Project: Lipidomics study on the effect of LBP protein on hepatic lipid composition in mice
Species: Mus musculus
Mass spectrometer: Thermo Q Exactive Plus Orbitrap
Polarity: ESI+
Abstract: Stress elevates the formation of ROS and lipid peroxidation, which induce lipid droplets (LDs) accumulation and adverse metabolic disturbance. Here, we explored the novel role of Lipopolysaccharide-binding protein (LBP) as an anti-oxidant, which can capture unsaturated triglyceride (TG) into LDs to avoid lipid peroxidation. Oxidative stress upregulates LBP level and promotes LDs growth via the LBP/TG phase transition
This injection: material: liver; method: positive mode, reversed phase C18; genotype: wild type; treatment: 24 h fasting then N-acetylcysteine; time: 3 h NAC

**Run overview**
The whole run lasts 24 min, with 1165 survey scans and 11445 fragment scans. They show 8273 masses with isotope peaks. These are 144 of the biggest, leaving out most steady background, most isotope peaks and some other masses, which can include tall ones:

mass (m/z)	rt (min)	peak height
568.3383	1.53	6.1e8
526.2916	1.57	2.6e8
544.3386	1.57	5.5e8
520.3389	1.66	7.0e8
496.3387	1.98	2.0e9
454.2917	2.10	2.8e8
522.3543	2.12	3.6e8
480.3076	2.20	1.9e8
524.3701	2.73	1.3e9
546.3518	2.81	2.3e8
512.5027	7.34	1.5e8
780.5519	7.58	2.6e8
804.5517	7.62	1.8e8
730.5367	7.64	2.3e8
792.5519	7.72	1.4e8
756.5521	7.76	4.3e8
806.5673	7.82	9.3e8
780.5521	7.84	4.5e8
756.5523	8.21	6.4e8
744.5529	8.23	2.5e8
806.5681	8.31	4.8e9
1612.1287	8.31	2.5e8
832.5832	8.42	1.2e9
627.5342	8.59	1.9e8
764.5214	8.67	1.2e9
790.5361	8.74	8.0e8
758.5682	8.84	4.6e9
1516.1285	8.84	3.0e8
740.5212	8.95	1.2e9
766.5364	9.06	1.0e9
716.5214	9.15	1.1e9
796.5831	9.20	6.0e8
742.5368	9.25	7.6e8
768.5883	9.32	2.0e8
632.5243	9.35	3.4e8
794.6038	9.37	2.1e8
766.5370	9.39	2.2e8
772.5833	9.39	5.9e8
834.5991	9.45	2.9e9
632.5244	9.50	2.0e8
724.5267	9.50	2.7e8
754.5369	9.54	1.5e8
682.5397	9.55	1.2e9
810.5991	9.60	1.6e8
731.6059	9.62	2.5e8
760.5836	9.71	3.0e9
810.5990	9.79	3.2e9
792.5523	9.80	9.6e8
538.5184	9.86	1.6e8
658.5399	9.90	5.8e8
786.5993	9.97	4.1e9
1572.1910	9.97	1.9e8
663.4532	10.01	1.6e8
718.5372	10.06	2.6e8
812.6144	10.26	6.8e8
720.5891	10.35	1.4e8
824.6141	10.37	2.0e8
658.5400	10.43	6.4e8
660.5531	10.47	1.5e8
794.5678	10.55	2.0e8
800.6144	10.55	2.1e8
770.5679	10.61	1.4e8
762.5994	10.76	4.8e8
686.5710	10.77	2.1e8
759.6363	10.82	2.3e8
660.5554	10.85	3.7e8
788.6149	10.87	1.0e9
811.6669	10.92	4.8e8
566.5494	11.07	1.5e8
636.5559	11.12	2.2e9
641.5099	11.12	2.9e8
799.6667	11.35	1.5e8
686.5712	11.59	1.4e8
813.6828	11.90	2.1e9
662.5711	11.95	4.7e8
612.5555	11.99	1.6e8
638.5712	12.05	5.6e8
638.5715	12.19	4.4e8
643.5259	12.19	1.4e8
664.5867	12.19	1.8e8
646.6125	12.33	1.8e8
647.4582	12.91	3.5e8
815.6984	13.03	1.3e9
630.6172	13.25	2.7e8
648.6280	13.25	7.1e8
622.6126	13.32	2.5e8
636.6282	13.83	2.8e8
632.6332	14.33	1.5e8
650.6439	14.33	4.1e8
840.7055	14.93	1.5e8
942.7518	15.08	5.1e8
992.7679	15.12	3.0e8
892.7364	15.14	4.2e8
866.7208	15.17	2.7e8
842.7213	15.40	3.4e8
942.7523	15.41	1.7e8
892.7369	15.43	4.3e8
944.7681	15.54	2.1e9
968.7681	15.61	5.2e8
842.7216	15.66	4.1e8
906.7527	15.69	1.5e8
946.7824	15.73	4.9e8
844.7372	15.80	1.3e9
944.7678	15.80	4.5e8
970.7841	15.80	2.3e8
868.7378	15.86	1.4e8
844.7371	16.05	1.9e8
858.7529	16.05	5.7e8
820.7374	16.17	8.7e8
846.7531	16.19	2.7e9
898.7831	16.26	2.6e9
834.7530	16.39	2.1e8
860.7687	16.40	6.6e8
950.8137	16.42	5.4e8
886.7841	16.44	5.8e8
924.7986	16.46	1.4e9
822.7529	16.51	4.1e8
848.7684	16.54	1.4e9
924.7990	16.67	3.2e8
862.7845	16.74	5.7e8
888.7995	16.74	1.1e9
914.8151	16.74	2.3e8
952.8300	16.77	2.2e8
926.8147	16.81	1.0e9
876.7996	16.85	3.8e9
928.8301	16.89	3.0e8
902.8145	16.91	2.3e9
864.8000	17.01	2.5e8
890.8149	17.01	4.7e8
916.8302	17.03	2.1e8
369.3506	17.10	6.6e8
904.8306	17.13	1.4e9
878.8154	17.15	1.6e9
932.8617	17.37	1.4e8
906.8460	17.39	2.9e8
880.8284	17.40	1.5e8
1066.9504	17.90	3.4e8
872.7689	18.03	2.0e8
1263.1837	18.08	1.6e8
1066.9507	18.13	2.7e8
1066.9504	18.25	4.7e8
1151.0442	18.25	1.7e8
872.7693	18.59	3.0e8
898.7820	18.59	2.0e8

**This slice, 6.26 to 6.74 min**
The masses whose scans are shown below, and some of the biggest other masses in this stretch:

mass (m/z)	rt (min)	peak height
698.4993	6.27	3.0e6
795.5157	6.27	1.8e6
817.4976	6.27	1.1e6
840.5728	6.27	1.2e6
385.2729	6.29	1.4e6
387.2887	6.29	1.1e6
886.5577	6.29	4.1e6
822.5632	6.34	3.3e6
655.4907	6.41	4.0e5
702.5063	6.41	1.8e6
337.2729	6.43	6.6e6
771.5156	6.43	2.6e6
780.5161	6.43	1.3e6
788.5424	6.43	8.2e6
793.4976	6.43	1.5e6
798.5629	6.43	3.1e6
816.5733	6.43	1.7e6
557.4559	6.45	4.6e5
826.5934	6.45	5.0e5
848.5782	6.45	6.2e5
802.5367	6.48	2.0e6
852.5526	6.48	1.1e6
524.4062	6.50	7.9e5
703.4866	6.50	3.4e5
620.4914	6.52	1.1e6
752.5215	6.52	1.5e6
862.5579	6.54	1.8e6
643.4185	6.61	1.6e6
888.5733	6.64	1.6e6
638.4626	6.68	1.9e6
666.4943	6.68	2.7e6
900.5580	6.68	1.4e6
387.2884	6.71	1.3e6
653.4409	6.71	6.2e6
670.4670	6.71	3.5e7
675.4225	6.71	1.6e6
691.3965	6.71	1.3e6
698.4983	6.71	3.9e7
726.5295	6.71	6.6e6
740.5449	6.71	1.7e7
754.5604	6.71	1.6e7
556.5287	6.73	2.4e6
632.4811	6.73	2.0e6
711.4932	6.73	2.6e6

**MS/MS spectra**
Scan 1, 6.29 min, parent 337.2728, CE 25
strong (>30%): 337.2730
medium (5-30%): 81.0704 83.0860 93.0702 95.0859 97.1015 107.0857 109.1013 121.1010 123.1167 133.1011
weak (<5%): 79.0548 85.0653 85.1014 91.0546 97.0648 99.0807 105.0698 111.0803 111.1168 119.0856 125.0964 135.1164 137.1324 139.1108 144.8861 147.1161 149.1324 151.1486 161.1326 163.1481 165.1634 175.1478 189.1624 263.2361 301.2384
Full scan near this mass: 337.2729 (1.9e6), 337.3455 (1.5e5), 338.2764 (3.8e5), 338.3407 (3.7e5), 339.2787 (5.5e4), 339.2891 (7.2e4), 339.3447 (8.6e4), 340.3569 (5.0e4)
Ion formula C21H37O3+; adduct and structure open. Possibly formed in the source.

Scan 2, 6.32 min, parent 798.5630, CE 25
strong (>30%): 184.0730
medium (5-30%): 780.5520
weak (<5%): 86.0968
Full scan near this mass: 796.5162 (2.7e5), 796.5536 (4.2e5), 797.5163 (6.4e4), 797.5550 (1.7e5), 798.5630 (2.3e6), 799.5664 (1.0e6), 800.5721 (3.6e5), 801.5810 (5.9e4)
Assigned product ions: 780.5520 C44H79NO8P+, 184.0730 C5H15NO4P+, 86.0968 C5H12N+. Lipid PC 36:4;O (C44H80NO9P, [M+H]+); chains and positions are not fixed.

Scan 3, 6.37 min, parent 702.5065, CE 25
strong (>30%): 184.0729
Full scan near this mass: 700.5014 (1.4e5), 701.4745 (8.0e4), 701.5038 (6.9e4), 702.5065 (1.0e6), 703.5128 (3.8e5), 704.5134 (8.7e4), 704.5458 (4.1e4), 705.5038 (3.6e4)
Likely formula C38H72NO8P ([M+H]+, ion C38H73NO8P+).

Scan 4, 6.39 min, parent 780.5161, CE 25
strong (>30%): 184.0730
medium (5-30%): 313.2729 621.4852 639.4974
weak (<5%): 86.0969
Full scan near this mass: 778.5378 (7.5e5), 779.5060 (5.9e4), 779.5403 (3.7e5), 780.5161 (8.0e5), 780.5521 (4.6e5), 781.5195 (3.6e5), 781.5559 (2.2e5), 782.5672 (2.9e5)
Assigned ions: 621.4852 C34H70O7P+, 184.0730 C5H15NO4P+, 86.0969 C5H12N+. Ion formula C43H75NO9P+; adduct and structure open. Class: Glycerophospholipids.

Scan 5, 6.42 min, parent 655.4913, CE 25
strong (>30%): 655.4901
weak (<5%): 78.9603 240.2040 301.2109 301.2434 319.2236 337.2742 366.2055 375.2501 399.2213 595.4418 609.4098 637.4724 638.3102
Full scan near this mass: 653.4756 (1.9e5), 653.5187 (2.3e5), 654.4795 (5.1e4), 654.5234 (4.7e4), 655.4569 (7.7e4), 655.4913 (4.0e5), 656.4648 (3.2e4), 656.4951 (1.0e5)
Tentative composition C39H68NaO6+. A better scan would help confirm this.

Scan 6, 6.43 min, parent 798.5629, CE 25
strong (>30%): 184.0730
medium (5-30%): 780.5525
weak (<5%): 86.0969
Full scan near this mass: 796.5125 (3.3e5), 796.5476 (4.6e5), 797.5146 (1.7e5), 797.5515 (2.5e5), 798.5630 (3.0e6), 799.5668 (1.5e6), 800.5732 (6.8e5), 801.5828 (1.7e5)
Lipid PC 36:4;O (C44H80NO9P, [M+H]+); chains and positions are not fixed.

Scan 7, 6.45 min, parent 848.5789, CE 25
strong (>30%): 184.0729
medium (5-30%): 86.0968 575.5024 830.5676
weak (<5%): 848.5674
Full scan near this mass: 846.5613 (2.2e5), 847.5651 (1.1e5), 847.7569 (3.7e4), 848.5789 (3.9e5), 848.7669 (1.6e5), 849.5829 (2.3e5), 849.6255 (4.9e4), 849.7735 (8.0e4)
Likely formula C48H82NO9P ([M+H]+, ion C48H83NO9P+).

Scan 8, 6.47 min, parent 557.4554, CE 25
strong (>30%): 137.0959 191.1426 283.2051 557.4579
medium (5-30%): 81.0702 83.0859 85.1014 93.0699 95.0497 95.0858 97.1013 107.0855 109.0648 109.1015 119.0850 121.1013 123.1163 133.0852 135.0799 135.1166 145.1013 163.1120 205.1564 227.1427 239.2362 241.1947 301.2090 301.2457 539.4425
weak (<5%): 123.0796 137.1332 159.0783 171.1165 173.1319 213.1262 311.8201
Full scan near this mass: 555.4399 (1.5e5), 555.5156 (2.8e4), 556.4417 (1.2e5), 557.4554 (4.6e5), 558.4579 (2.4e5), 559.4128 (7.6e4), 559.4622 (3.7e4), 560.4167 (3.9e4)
Assigned ions: 283.2051 C20H27O+, 191.1426 C13H19O+, 137.0959 C9H13O+, 109.1015 C8H13+. Ion formula C36H61O4+; adduct and structure open.

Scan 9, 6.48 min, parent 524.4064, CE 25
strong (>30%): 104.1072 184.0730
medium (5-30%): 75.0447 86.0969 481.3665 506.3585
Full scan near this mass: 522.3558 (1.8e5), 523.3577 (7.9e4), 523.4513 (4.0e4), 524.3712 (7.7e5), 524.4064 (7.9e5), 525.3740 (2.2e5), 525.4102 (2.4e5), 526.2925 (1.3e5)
Likely formula C27H58NO6P ([M+H]+, ion C27H59NO6P+).

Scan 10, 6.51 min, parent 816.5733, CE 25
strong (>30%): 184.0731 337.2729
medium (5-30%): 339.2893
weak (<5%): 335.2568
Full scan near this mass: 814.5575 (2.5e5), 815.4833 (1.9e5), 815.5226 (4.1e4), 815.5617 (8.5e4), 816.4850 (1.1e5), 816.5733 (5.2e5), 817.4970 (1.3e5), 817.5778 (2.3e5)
Ion formula C44H83NO10P+; adduct and structure open.

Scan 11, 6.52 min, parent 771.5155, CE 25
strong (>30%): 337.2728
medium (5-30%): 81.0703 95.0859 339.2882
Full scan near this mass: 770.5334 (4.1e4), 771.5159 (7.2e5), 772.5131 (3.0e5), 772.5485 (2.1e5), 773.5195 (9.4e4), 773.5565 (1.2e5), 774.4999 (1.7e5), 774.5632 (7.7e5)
Tentative composition C42H76O10P+. This ion alone may not settle the call.

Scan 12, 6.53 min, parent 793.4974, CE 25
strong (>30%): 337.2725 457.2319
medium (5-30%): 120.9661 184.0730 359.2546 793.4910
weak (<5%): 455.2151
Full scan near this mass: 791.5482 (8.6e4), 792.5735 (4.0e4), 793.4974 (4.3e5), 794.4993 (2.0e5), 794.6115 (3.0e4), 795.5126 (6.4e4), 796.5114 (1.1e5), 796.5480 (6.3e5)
Peaks explained: 457.2319 C21H39NaO7P+, 337.2725 C19H38NaO3+. Likely formula C42H75O10P ([M+Na]+, ion C42H75NaO10P+). Class: Glycerophospholipids.

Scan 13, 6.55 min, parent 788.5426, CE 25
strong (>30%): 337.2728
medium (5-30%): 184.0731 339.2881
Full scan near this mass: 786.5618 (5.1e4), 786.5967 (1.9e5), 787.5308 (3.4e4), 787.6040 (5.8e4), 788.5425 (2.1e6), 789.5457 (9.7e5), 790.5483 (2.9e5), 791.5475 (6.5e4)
Ion formula C42H79NO10P+; adduct and structure open. A better scan would help confirm this.

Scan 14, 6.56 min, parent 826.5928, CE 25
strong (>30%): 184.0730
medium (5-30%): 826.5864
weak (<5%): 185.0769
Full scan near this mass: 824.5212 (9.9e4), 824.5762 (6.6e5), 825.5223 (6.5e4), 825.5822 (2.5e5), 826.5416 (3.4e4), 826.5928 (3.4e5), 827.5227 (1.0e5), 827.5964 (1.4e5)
Probably PC 38:4;O, C46H84NO9P, as [M+H]+.

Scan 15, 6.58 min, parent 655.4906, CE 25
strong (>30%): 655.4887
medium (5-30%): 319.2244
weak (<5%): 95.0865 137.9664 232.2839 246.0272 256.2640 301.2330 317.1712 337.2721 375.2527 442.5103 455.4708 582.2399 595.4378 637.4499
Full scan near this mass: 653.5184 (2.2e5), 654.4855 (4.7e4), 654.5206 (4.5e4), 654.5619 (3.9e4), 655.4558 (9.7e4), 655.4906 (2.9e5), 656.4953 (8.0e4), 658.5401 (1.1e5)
Tentative composition C39H68NaO6+. A better scan would help confirm this.

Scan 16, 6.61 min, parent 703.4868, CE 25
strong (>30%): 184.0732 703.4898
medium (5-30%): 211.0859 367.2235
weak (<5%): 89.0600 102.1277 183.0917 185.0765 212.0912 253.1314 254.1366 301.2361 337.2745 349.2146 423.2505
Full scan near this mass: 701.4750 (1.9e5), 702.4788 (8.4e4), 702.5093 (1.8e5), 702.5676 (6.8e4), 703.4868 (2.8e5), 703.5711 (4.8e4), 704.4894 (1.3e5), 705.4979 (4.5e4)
Fragments with one fitting formula: 102.1277 C6H16N+, 89.0600 C4H9O2+. No confident formula. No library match.

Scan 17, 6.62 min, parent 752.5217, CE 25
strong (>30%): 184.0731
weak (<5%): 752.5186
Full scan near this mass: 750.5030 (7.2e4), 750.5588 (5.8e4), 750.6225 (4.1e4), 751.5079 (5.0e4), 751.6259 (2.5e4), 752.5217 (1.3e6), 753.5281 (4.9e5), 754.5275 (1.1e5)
Lipid PC 34:5 (C42H74NO8P, [M+H]+); chains and positions are not fixed.

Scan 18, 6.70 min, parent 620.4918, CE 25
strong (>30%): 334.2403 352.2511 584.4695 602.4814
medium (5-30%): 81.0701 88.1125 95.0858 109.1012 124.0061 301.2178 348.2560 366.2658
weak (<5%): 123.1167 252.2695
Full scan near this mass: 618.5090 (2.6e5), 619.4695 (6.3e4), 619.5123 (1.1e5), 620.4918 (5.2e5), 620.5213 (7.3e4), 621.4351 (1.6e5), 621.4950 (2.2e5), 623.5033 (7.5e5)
Tentative composition C34H70NO6S+.

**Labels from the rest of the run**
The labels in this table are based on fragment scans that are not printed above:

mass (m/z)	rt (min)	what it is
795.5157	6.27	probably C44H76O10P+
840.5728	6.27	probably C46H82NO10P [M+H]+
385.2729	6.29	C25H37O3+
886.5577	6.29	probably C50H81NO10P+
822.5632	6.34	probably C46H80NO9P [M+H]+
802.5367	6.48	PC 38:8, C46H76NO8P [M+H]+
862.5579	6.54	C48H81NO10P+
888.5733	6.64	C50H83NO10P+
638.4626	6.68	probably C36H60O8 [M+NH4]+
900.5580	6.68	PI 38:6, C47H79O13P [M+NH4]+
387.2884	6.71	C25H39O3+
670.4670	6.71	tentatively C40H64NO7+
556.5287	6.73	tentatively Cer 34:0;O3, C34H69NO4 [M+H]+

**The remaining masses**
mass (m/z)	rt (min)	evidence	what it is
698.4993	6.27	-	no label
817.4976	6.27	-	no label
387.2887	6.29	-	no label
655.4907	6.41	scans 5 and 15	tentatively C39H68NaO6+
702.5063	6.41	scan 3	probably C38H72NO8P [M+H]+
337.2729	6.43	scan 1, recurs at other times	C21H37O3+ (perhaps background, or a peak's tail)
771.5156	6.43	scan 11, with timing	probably [M+H]+ of the molecule that gives 793.4976 (C42H75O10P)
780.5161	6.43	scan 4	C43H75NO9P+
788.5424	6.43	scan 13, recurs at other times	probably C42H79NO10P+ (perhaps background, or a peak's tail)
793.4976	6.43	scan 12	probably C42H75O10P [M+Na]+
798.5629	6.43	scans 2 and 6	PC 36:4;O, C44H80NO9P [M+H]+
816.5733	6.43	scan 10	probably C44H83NO10P+
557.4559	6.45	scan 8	C36H61O4+
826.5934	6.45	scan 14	likely PC 38:4;O, C46H84NO9P [M+H]+
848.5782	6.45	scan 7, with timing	probably C48H82NO9P [M+H]+, though it may just be [M+Na]+ of the molecule that gives 826.5934 (likely PC 38:4;O)
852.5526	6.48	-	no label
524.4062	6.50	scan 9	probably C27H58NO6P [M+H]+
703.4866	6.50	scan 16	no label
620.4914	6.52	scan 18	tentatively C34H70NO6S+
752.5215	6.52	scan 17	PC 34:5, C42H74NO8P [M+H]+
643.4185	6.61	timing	probably [M+Na]+ of the molecule that gives 638.4626 (C36H60O8)
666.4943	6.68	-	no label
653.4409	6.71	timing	probably [M+H]+ of the molecule that gives 670.4670 (tentatively C40H60O7)
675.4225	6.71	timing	probably [M+Na]+ of the molecule that gives 670.4670 (tentatively C40H60O7)
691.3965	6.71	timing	probably [M+K]+ of the molecule that gives 670.4670 (tentatively C40H60O7)
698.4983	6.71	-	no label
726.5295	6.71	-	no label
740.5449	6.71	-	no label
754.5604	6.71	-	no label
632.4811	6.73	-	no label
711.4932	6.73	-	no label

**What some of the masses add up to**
- At 6.43 min, 2 masses probably come from one molecule, C42H75O10P: 793.4976 [M+Na]+ and 771.5156 [M+H]+.
- At 6.68 min, 2 masses probably come from one molecule, C36H60O8: 638.4626 [M+NH4]+ and 643.4185 [M+Na]+.
- At 6.71 min, 4 masses probably come from one molecule, C40H60O7: 670.4670 [M+NH4]+, 653.4409 [M+H]+, 675.4225 [M+Na]+ and 691.3965 [M+K]+.